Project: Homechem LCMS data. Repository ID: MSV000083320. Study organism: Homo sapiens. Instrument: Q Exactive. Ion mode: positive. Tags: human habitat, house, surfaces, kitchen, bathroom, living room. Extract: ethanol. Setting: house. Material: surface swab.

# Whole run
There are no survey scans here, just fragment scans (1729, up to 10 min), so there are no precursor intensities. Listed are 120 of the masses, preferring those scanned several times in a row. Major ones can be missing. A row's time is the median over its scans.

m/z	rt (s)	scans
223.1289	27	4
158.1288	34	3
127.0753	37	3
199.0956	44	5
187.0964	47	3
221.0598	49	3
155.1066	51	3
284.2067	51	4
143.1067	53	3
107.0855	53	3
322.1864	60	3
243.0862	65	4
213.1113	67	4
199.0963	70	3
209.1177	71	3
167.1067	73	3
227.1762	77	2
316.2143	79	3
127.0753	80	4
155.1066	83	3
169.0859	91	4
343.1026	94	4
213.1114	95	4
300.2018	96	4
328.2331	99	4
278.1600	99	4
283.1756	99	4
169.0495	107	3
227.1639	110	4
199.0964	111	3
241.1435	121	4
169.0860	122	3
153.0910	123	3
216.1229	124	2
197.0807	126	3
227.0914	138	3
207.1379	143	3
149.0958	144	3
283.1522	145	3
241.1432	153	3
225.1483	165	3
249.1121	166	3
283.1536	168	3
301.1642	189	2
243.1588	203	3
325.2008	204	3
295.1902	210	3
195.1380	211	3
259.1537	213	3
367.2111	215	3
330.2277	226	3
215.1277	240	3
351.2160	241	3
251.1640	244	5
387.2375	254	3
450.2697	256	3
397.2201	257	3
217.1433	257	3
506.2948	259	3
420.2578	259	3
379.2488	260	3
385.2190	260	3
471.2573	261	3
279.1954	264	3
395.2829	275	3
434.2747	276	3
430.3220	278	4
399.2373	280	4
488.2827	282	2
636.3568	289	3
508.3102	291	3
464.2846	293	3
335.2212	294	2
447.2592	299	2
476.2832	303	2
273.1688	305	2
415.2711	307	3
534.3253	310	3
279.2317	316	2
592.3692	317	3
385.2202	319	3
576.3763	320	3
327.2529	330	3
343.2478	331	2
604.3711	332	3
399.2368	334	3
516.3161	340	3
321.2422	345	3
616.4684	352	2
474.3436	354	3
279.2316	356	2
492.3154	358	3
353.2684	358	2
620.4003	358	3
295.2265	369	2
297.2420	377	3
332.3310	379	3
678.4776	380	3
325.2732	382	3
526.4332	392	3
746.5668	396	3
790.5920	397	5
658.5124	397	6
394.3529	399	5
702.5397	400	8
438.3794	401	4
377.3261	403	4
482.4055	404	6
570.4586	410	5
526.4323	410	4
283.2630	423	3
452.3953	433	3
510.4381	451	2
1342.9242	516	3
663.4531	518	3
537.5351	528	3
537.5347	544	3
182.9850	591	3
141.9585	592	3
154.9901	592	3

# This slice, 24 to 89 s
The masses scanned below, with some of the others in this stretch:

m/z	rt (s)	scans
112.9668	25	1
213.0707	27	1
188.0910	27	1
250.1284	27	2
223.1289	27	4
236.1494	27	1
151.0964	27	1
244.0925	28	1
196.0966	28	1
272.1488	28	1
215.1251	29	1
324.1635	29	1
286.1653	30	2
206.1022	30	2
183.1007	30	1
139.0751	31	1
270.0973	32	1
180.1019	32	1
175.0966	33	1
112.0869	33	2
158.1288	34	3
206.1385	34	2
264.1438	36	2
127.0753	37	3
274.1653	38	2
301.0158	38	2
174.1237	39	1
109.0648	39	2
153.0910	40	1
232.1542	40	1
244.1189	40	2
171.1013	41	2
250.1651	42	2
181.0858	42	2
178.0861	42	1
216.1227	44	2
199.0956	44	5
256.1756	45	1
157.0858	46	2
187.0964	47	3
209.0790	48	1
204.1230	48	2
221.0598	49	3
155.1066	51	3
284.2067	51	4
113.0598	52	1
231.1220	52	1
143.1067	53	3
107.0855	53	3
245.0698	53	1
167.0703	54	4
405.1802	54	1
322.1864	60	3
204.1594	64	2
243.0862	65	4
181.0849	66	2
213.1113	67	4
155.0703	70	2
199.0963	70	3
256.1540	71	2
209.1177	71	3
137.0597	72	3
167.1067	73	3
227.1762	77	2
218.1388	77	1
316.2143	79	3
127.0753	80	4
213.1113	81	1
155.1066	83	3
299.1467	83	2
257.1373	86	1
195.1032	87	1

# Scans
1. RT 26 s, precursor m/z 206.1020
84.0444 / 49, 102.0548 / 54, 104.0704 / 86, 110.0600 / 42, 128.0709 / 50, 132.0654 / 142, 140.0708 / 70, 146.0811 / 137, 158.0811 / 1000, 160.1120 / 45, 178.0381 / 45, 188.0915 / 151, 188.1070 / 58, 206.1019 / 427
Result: Composition C8H16NO5+; not identified further.
Fragment ions: 84.0444 C4H6NO+; 102.0548 C4H8NO2+; 104.0704 C4H10NO2+; 110.0600 C6H8NO+; 128.0709 C6H10NO2+; 132.0654 C5H10NO3+; 140.0708 C7H10NO2+; 146.0811 C6H12NO3+; 158.0811 C7H12NO3+; 188.0915 C8H14NO4+; 206.1019 C8H16NO5+ (precursor)

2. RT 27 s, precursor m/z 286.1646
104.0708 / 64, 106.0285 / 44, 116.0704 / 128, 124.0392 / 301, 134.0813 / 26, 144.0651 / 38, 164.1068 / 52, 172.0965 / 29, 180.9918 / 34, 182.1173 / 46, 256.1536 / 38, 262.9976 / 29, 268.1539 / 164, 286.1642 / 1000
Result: Tentative composition C14H24NO5+. This spectrum alone may not be enough to confirm it.
Fragment ions: 104.0708 C4H10NO2+; 106.0285 C6H4NO+; 116.0704 C5H10NO2+; 124.0392 C6H6NO2+; 134.0813 C5H12NO3+; 144.0651 C6H10NO3+; 164.1068 C10H14NO+; 172.0965 C8H14NO3+; 182.1173 C10H16NO2+; 256.1536 C13H22NO4+; 268.1539 C14H22NO4+; 286.1642 C14H24NO5+ (precursor)

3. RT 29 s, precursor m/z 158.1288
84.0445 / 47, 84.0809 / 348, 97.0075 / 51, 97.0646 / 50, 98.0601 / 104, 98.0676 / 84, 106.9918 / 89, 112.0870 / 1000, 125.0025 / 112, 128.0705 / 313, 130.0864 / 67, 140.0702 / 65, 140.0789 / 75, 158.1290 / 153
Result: Composition C7H16N3O+; not identified further.
Fragment ions: 84.0445 C4H6NO+; 84.0809 C5H10N+; 97.0646 C6H9O+; 98.0601 C5H8NO+; 112.0870 C5H10N3+; 158.1290 C7H16N3O+ (precursor)

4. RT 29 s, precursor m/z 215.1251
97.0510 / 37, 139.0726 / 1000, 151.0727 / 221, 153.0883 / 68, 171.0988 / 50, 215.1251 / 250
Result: [M+H]+ of C7H14N6O2; a weak lead is 2-N,4-N-bis(methoxymethyl)-1,3,5-triazine-2,4,6-triamine, COCNc1nc(N)nc(NCOC)n1 or something close to it.

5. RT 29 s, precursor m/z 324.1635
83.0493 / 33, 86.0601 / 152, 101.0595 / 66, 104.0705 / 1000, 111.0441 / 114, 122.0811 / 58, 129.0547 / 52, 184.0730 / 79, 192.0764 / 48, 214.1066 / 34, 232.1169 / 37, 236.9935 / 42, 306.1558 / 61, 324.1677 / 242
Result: Ion C13H26NO8+, likely [M+H]+ of C13H25NO8; structure open.
Fragment ions: 86.0601 C4H8NO+; 101.0595 C5H9O2+; 104.0705 C4H10NO2+; 111.0441 C6H7O2+; 122.0811 C4H12NO3+; 129.0547 C6H9O3+; 324.1677 C13H26NO8+ (precursor)

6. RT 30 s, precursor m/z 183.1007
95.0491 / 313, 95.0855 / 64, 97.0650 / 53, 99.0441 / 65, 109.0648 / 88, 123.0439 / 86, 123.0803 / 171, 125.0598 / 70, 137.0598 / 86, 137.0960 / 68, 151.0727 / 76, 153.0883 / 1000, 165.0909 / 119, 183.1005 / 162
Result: Ion C10H15O3+, likely [M+H]+ of C10H14O3; structure open.

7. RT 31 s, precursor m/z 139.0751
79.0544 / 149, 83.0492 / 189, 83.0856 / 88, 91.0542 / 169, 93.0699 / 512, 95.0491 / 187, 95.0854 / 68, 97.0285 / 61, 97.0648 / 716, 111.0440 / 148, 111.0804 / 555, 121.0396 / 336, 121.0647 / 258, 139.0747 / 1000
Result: Composition C8H11O2+; not identified further.
Fragment ions: 79.0544 C6H7+; 83.0492 C5H7O+; 83.0856 C6H11+; 91.0542 C7H7+; 93.0699 C7H9+; 95.0491 C6H7O+; 95.0854 C7H11+; 97.0285 C5H5O2+; 97.0648 C6H9O+; 111.0440 C6H7O2+; 111.0804 C7H11O+; 121.0647 C8H9O+; 139.0747 C8H11O2+ (precursor)

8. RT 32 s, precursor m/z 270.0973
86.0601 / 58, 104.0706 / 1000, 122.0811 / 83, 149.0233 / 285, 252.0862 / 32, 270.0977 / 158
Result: Ion C12H16NO6+, likely [M+H]+ of C12H15NO6; structure open. Likely class: Benzene and substituted derivatives.
Fragment ions: 86.0601 C4H8NO+; 104.0706 C4H10NO2+; 122.0811 C4H12NO3+; 149.0233 C8H5O3+; 270.0977 C12H16NO6+ (precursor)

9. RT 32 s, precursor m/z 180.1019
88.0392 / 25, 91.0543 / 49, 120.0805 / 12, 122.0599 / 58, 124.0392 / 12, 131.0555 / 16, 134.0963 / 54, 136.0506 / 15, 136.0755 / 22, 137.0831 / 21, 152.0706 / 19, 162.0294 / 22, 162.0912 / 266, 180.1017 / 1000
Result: Ion C10H14NO2+, likely [M+H]+ of C10H13NO2; structure open.
Fragment ions: 88.0392 C3H6NO2+; 91.0543 C7H7+; 120.0805 C8H10N+; 122.0599 C7H8NO+; 124.0392 C6H6NO2+; 134.0963 C9H12N+; 136.0755 C8H10NO+; 152.0706 C8H10NO2+; 162.0912 C10H12NO+; 180.1017 C10H14NO2+ (precursor)

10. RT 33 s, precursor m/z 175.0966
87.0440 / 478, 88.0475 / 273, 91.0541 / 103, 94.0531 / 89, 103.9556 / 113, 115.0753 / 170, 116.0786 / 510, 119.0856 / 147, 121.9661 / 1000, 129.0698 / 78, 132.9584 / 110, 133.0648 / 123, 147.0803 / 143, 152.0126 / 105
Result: Tentative composition C8H15O4+. This scan alone may not settle the call. Some main peaks are unassigned, so the spectrum may be mixed.

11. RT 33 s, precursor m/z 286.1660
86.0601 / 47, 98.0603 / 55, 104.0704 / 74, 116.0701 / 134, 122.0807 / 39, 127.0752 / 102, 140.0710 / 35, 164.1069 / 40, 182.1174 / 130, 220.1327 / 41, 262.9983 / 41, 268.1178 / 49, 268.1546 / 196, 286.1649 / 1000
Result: Precursor loses H2O to 268.1546. Fragments with one fitting formula: 164.1069 C10H14NO+, 140.0710 C7H10NO2+, 127.0752 C7H11O2+, 122.0807 C4H12NO3+, 116.0701 C5H10NO2+, 104.0704 C4H10NO2+, 98.0603 C5H8NO+, 86.0601 C4H8NO+.

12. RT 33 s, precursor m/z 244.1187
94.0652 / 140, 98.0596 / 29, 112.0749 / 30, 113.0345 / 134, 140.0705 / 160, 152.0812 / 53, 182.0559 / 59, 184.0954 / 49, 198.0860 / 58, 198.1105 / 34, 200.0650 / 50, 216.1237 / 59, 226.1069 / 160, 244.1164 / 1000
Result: Tentative composition C11H18NO5+.
Fragment ions: 94.0652 C6H8N+; 98.0596 C5H8NO+; 112.0749 C6H10NO+; 140.0705 C7H10NO2+; 216.1237 C10H18NO4+; 226.1069 C11H16NO4+; 244.1164 C11H18NO5+ (precursor)

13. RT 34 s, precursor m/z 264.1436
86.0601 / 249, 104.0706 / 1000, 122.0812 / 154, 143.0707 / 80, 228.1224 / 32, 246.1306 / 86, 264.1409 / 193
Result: Ion C11H22NO6+, likely [M+H]+ of C11H21NO6; structure open.
Fragment ions: 86.0601 C4H8NO+; 104.0706 C4H10NO2+; 122.0812 C4H12NO3+; 143.0707 C7H11O3+; 264.1409 C11H22NO6+ (precursor)

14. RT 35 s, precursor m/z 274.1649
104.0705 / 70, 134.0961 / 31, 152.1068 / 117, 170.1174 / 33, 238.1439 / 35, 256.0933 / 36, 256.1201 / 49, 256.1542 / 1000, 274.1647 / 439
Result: Ion C13H24NO5+, likely [M+H]+ of C13H23NO5; structure open.
Fragment ions: 104.0705 C4H10NO2+; 152.1068 C9H14NO+; 256.1542 C13H22NO4+; 274.1647 C13H24NO5+ (precursor)

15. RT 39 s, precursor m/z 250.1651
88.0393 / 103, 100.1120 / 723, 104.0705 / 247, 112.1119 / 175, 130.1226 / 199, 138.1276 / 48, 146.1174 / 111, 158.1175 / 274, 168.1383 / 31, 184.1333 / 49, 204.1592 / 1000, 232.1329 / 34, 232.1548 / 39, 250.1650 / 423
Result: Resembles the [M+H]+ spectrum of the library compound (CC(C)CC(NCC(O)C(O)CO)C(=O)O, m/z 236.1492); the precursor differs by +CH2. 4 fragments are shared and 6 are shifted. Formula C11H23NO5, [M+H]+. The formula is firmer than the structure.
Fragment ions: 88.0393 C3H6NO2+; 100.1120 C6H14N+; 104.0705 C4H10NO2+; 112.1119 C7H14N+; 146.1174 C7H16NO2+; 158.1175 C8H16NO2+; 168.1383 C10H18NO+; 204.1592 C10H22NO3+; 232.1548 C11H22NO4+; 250.1650 C11H24NO5+ (precursor)

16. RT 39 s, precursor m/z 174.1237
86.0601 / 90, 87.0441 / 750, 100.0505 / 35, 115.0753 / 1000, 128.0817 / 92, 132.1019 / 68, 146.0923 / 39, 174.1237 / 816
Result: Ion C7H16N3O2+, likely [M+H]+ of C7H15N3O2; structure open. Likely class: Carboxylic acids and derivatives.
Ranked candidates for C7H15N3O2 [M+H]+: ethyl 4-(diaminomethylideneamino)butanoate, CCOC(=O)CCCNC(=N)N (in silico), p=0.17; not listed, p=0.83
Fragment ions: 86.0601 C4H8NO+; 87.0441 C4H7O2+; 115.0753 C6H11O2+; 128.0817 C5H10N3O+; 132.1019 C6H14NO2+; 174.1237 C7H16N3O2+ (precursor)

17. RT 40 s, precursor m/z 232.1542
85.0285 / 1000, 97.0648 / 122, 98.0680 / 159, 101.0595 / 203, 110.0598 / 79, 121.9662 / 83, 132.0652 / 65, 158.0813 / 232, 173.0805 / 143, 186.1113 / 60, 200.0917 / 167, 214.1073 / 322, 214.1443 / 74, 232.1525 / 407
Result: Composition C11H22NO4+; not identified further.
Fragment ions: 85.0285 C4H5O2+; 97.0648 C6H9O+; 101.0595 C5H9O2+; 110.0598 C6H8NO+; 132.0652 C5H10NO3+; 158.0813 C7H12NO3+; 173.0805 C8H13O4+; 214.1443 C11H20NO3+; 232.1525 C11H22NO4+ (precursor)

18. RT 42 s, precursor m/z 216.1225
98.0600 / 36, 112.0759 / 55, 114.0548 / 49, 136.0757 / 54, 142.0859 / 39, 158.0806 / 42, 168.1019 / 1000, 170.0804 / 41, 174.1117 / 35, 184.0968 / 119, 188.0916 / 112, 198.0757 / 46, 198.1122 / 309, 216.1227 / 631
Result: Composition C10H18NO4+; not identified further.
Fragment ions: 112.0759 C6H10NO+; 114.0548 C5H8NO2+; 136.0757 C8H10NO+; 158.0806 C7H12NO3+; 168.1019 C9H14NO2+; 170.0804 C8H12NO3+; 184.0968 C9H14NO3+; 188.0916 C8H14NO4+; 198.1122 C10H16NO3+; 216.1227 C10H18NO4+ (precursor)

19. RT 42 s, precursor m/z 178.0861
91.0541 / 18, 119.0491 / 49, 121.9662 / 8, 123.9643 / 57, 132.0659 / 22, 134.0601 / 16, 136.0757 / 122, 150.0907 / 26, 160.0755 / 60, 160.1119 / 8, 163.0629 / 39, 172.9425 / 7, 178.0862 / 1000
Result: Ion C10H12NO2+, likely [M+H]+ of C10H11NO2; structure open.
Ranked candidates for C10H11NO2 [M+H]+: 5-Hydroxytryptophol, OCCc1c[nH]c2ccc(O)cc12, p=0.14; not listed, p=0.86
Fragment ions: 91.0541 C7H7+; 119.0491 C8H7O+; 134.0601 C8H8NO+; 136.0757 C8H10NO+; 150.0907 C9H12NO+; 160.0755 C10H10NO+; 163.0629 C9H9NO2+•; 178.0862 C10H12NO2+ (precursor)

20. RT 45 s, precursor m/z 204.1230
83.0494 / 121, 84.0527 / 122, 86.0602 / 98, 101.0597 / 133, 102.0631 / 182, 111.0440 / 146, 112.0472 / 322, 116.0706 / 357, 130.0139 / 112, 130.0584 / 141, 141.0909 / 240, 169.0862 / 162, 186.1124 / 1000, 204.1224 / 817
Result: Composition C9H18NO4+; not identified further.
Fragment ions: 83.0494 C5H7O+; 86.0602 C4H8NO+; 101.0597 C5H9O2+; 111.0440 C6H7O2+; 116.0706 C5H10NO2+; 141.0909 C8H13O2+; 169.0862 C9H13O3+; 186.1124 C9H16NO3+; 204.1224 C9H18NO4+ (precursor)

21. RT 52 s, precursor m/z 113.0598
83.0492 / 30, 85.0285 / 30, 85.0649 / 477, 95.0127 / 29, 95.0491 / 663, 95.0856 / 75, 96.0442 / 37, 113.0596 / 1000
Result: Composition C6H9O2+; not identified further.
Fragment ions: 83.0492 C5H7O+; 85.0285 C4H5O2+; 85.0649 C5H9O+; 95.0491 C6H7O+; 113.0596 C6H9O2+ (precursor)

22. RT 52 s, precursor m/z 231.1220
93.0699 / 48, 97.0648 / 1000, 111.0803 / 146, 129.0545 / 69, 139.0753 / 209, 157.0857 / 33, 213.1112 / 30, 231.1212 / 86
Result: Formula C11H18O5 ([M+H]+), rings plus double bonds: 3. No structure assigned.
Fragment ions: 93.0699 C7H9+; 97.0648 C6H9O+; 111.0803 C7H11O+; 129.0545 C6H9O3+; 139.0753 C8H11O2+; 231.1212 C11H19O5+ (precursor)

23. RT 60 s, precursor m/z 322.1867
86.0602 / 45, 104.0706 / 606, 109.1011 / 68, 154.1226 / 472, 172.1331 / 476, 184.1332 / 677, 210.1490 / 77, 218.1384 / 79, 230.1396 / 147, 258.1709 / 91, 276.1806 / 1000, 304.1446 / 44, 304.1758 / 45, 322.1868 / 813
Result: Ion C14H28NO7+, likely [M+H]+ of C14H27NO7; structure open. Likely class: Carboxylic acids and derivatives.
Ranked candidates for C14H27NO7 [M+H]+: O=C(O)CCCCCCCC(NCC(O)C(O)CO)C(=O)O (in silico), p=0.22; not listed, p=0.78
Fragment ions: 86.0602 C4H8NO+; 104.0706 C4H10NO2+; 109.1011 C8H13+; 154.1226 C9H16NO+; 172.1331 C9H18NO2+; 184.1332 C10H18NO2+; 210.1490 C12H20NO2+; 218.1384 C10H20NO4+; 276.1806 C13H26NO5+; 304.1758 C14H26NO6+; 322.1868 C14H28NO7+ (precursor)

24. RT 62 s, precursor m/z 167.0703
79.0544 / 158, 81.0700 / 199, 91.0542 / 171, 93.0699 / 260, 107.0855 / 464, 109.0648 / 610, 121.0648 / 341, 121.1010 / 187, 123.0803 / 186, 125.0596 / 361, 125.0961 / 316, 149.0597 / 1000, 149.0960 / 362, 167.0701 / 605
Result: Composition C9H11O3+; not identified further.
Fragment ions: 79.0544 C6H7+; 81.0700 C6H9+; 91.0542 C7H7+; 93.0699 C7H9+; 109.0648 C7H9O+; 121.0648 C8H9O+; 125.0596 C7H9O2+; 149.0597 C9H9O2+; 167.0701 C9H11O3+ (precursor)

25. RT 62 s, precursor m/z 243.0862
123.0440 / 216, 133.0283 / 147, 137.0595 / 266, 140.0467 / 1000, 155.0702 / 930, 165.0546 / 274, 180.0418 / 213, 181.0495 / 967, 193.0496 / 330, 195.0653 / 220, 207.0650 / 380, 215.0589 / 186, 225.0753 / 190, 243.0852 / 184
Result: Ion C11H15O6+, likely [M+H]+ of C11H14O6; structure open. Likely class: Organooxygen compounds.
Ranked candidates for C11H14O6 [M+H]+: 2,3-dihydroxy-1-(4-hydroxy-3,5-dimethoxyphenyl)propan-1-one, COc1cc(C(=O)C(O)CO)cc(OC)c1O, p=0.48; methyl 2-hydroxy-2-(4-hydroxy-3,5-dimethoxyphenyl)acetate, COC(=O)C(O)c1cc(OC)c(O)c(OC)c1, p=0.04; not listed, p=0.48
Fragment ions: 123.0440 C7H7O2+; 133.0283 C8H5O2+; 137.0595 C8H9O2+; 140.0467 C7H8O3+•; 155.0702 C8H11O3+; 165.0546 C9H9O3+; 180.0418 C9H8O4+•; 181.0495 C9H9O4+; 193.0496 C10H9O4+; 195.0653 C10H11O4+; 207.0650 C11H11O4+; 225.0753 C11H13O5+; 243.0852 C11H15O6+ (precursor)

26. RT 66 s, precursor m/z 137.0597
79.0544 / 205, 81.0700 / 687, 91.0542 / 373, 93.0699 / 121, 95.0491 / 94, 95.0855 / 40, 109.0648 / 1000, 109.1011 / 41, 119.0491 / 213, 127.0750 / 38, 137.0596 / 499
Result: Composition C8H9O2+; not identified further.
Fragment ions: 79.0544 C6H7+; 81.0700 C6H9+; 91.0542 C7H7+; 93.0699 C7H9+; 95.0491 C6H7O+; 109.0648 C7H9O+; 119.0491 C8H7O+; 137.0596 C8H9O2+ (precursor)

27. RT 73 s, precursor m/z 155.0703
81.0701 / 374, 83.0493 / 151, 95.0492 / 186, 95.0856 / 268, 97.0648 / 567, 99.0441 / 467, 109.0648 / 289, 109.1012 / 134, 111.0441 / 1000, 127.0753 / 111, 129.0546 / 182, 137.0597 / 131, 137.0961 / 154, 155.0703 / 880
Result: Composition C8H11O3+; not identified further.
Fragment ions: 81.0701 C6H9+; 83.0493 C5H7O+; 95.0492 C6H7O+; 97.0648 C6H9O+; 99.0441 C5H7O2+; 109.0648 C7H9O+; 111.0441 C6H7O2+; 127.0753 C7H11O2+; 129.0546 C6H9O3+; 137.0597 C8H9O2+; 155.0703 C8H11O3+ (precursor)

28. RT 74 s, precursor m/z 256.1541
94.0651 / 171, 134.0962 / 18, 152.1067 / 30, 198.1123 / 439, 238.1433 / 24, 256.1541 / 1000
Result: Composition C13H22NO4+; not identified further.
Fragment ions: 94.0651 C6H8N+; 134.0962 C9H12N+; 152.1067 C9H14NO+; 198.1123 C10H16NO3+; 238.1433 C13H20NO3+; 256.1541 C13H22NO4+ (precursor)

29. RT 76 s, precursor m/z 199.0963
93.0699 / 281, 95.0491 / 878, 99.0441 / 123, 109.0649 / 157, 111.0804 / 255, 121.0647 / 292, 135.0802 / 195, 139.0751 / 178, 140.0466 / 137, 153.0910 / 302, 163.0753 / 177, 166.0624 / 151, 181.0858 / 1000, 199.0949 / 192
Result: Ion C10H15O4+, likely [M+H]+ of C10H14O4; structure open.
Fragment ions: 93.0699 C7H9+; 95.0491 C6H7O+; 99.0441 C5H7O2+; 109.0649 C7H9O+; 111.0804 C7H11O+; 121.0647 C8H9O+; 139.0751 C8H11O2+; 140.0466 C7H8O3+•; 153.0910 C9H13O2+; 163.0753 C10H11O2+; 166.0624 C9H10O3+•; 181.0858 C10H13O3+; 199.0949 C10H15O4+ (precursor)

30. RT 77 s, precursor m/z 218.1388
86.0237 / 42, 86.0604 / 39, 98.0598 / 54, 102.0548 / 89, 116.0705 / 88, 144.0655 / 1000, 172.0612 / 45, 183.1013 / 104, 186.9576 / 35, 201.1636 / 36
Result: Composition C10H20NO4+; not identified further. Likely class: Carboxylic acids and derivatives.
Fragment ions: 86.0237 C3H4NO2+; 98.0598 C5H8NO+; 102.0548 C4H8NO2+; 116.0705 C5H10NO2+; 144.0655 C6H10NO3+; 183.1013 C10H15O3+

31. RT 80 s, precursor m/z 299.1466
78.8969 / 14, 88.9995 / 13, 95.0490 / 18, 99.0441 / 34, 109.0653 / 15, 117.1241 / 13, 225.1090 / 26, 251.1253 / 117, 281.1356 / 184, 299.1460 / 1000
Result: Ion C13H24NaO6+, likely [M+Na]+ of C13H24O6; structure open.
Fragment ions: 95.0490 C6H7O+; 99.0441 C5H7O2+; 109.0653 C7H9O+; 225.1090 C10H18NaO4+; 251.1253 C12H20NaO4+; 281.1356 C13H22NaO5+; 299.1460 C13H24NaO6+ (precursor)

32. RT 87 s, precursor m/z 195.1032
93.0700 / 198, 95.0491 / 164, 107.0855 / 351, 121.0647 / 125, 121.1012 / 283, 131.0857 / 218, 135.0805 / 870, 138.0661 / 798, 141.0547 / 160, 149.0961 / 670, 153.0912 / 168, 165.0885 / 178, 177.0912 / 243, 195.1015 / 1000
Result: Fragments with one fitting formula: 153.0912 C9H13O2+, 149.0961 C10H13O+, 141.0547 C7H9O3+, 131.0857 C10H11+, 121.0647 C8H9O+, 107.0855 C8H11+, 95.0491 C6H7O+, 93.0700 C7H9+.

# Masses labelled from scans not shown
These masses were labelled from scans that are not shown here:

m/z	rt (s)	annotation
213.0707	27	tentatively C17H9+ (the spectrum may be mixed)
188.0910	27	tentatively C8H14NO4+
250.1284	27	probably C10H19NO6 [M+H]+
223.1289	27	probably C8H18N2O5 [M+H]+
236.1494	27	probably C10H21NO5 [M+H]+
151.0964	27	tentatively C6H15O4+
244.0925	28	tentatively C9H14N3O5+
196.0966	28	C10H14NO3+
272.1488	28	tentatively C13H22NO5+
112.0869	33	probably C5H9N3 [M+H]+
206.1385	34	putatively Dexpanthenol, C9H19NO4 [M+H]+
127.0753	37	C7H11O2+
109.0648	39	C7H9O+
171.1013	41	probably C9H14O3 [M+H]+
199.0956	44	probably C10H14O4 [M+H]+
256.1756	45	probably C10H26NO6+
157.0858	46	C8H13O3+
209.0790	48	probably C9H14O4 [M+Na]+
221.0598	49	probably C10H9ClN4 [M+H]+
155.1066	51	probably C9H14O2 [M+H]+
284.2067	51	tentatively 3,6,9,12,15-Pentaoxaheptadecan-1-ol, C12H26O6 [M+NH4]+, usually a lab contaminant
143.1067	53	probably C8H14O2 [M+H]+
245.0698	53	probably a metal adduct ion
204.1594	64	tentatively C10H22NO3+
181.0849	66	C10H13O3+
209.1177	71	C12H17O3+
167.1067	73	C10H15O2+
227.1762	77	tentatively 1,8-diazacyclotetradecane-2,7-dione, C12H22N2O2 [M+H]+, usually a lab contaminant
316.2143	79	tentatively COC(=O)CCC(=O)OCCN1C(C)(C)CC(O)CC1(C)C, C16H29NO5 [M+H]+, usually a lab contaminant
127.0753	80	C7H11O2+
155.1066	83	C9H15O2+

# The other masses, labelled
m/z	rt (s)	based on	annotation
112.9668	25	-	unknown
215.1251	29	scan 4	tentatively 2-N,4-N-bis(methoxymethyl)-1,3,5-triazine-2,4,6-triamine or an isomer, C7H14N6O2 [M+H]+, usually a lab contaminant
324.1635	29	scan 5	probably C13H25NO8 [M+H]+
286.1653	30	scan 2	tentatively C14H24NO5+
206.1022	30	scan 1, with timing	probably [M+H-NH3]+ of the molecule that gives 223.1289 (C8H18N2O5)
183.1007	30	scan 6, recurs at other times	probably C10H14O3 [M+H]+ (perhaps background, or a peak's tail)
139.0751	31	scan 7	C8H11O2+
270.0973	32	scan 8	probably C12H15NO6 [M+H]+
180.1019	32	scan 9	probably C10H13NO2 [M+H]+
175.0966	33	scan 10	tentatively C8H15O4+ (the spectrum may be mixed)
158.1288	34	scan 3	C7H16N3O+
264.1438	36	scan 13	probably C11H21NO6 [M+H]+
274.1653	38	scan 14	probably C13H23NO5 [M+H]+
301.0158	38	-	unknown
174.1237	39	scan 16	probably C7H15N3O2 [M+H]+
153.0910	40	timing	probably [M+H-H2O]+ of the molecule that gives 171.1013 (C9H14O3)
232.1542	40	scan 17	C11H22NO4+
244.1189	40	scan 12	tentatively C11H18NO5+
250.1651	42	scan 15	probably C11H23NO5 [M+H]+
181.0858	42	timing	probably [M+H-H2O]+ of the molecule that gives 199.0956 (C10H14O4)
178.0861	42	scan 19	probably C10H11NO2 [M+H]+
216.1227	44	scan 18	C10H18NO4+
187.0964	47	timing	probably [M+H]+ of the molecule that gives 209.0790 (C9H14O4)
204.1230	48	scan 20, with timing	probably [M+NH4]+ of the molecule that gives 209.0790 (C9H14O4)
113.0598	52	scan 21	C6H9O2+
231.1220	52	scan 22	probably C11H18O5 [M+H]+
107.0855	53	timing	probably [M+H-2H2O]+ of the molecule that gives 143.1067 (C8H14O2)
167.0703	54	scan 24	C9H11O3+
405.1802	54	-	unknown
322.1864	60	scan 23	probably C14H27NO7 [M+H]+
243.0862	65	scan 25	probably C11H14O6 [M+H]+
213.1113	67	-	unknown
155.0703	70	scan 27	C8H11O3+
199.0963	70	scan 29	probably C10H14O4 [M+H]+
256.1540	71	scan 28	C13H22NO4+
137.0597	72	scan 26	C8H9O2+
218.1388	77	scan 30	C10H20NO4+
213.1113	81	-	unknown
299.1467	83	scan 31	probably C13H24O6 [M+Na]+
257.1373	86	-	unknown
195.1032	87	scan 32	unknown

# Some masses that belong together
- At 27 s, 2 masses probably come from one molecule, C8H18N2O5: 223.1289 [M+H]+ and 206.1022 [M+H-NH3]+.
- At 41 s, 2 masses probably come from one molecule, C9H14O3: 171.1013 [M+H]+ and 153.0910 [M+H-H2O]+.
- At 44 s, 2 masses probably come from one molecule, C10H14O4: 199.0956 [M+H]+ and 181.0858 [M+H-H2O]+.
- At 48 s, 3 masses probably come from one molecule, C9H14O4: 209.0790 [M+Na]+, 187.0964 [M+H]+ and 204.1230 [M+NH4]+.
- At 53 s, 2 masses probably come from one molecule, C8H14O2: 143.1067 [M+H]+ and 107.0855 [M+H-2H2O]+.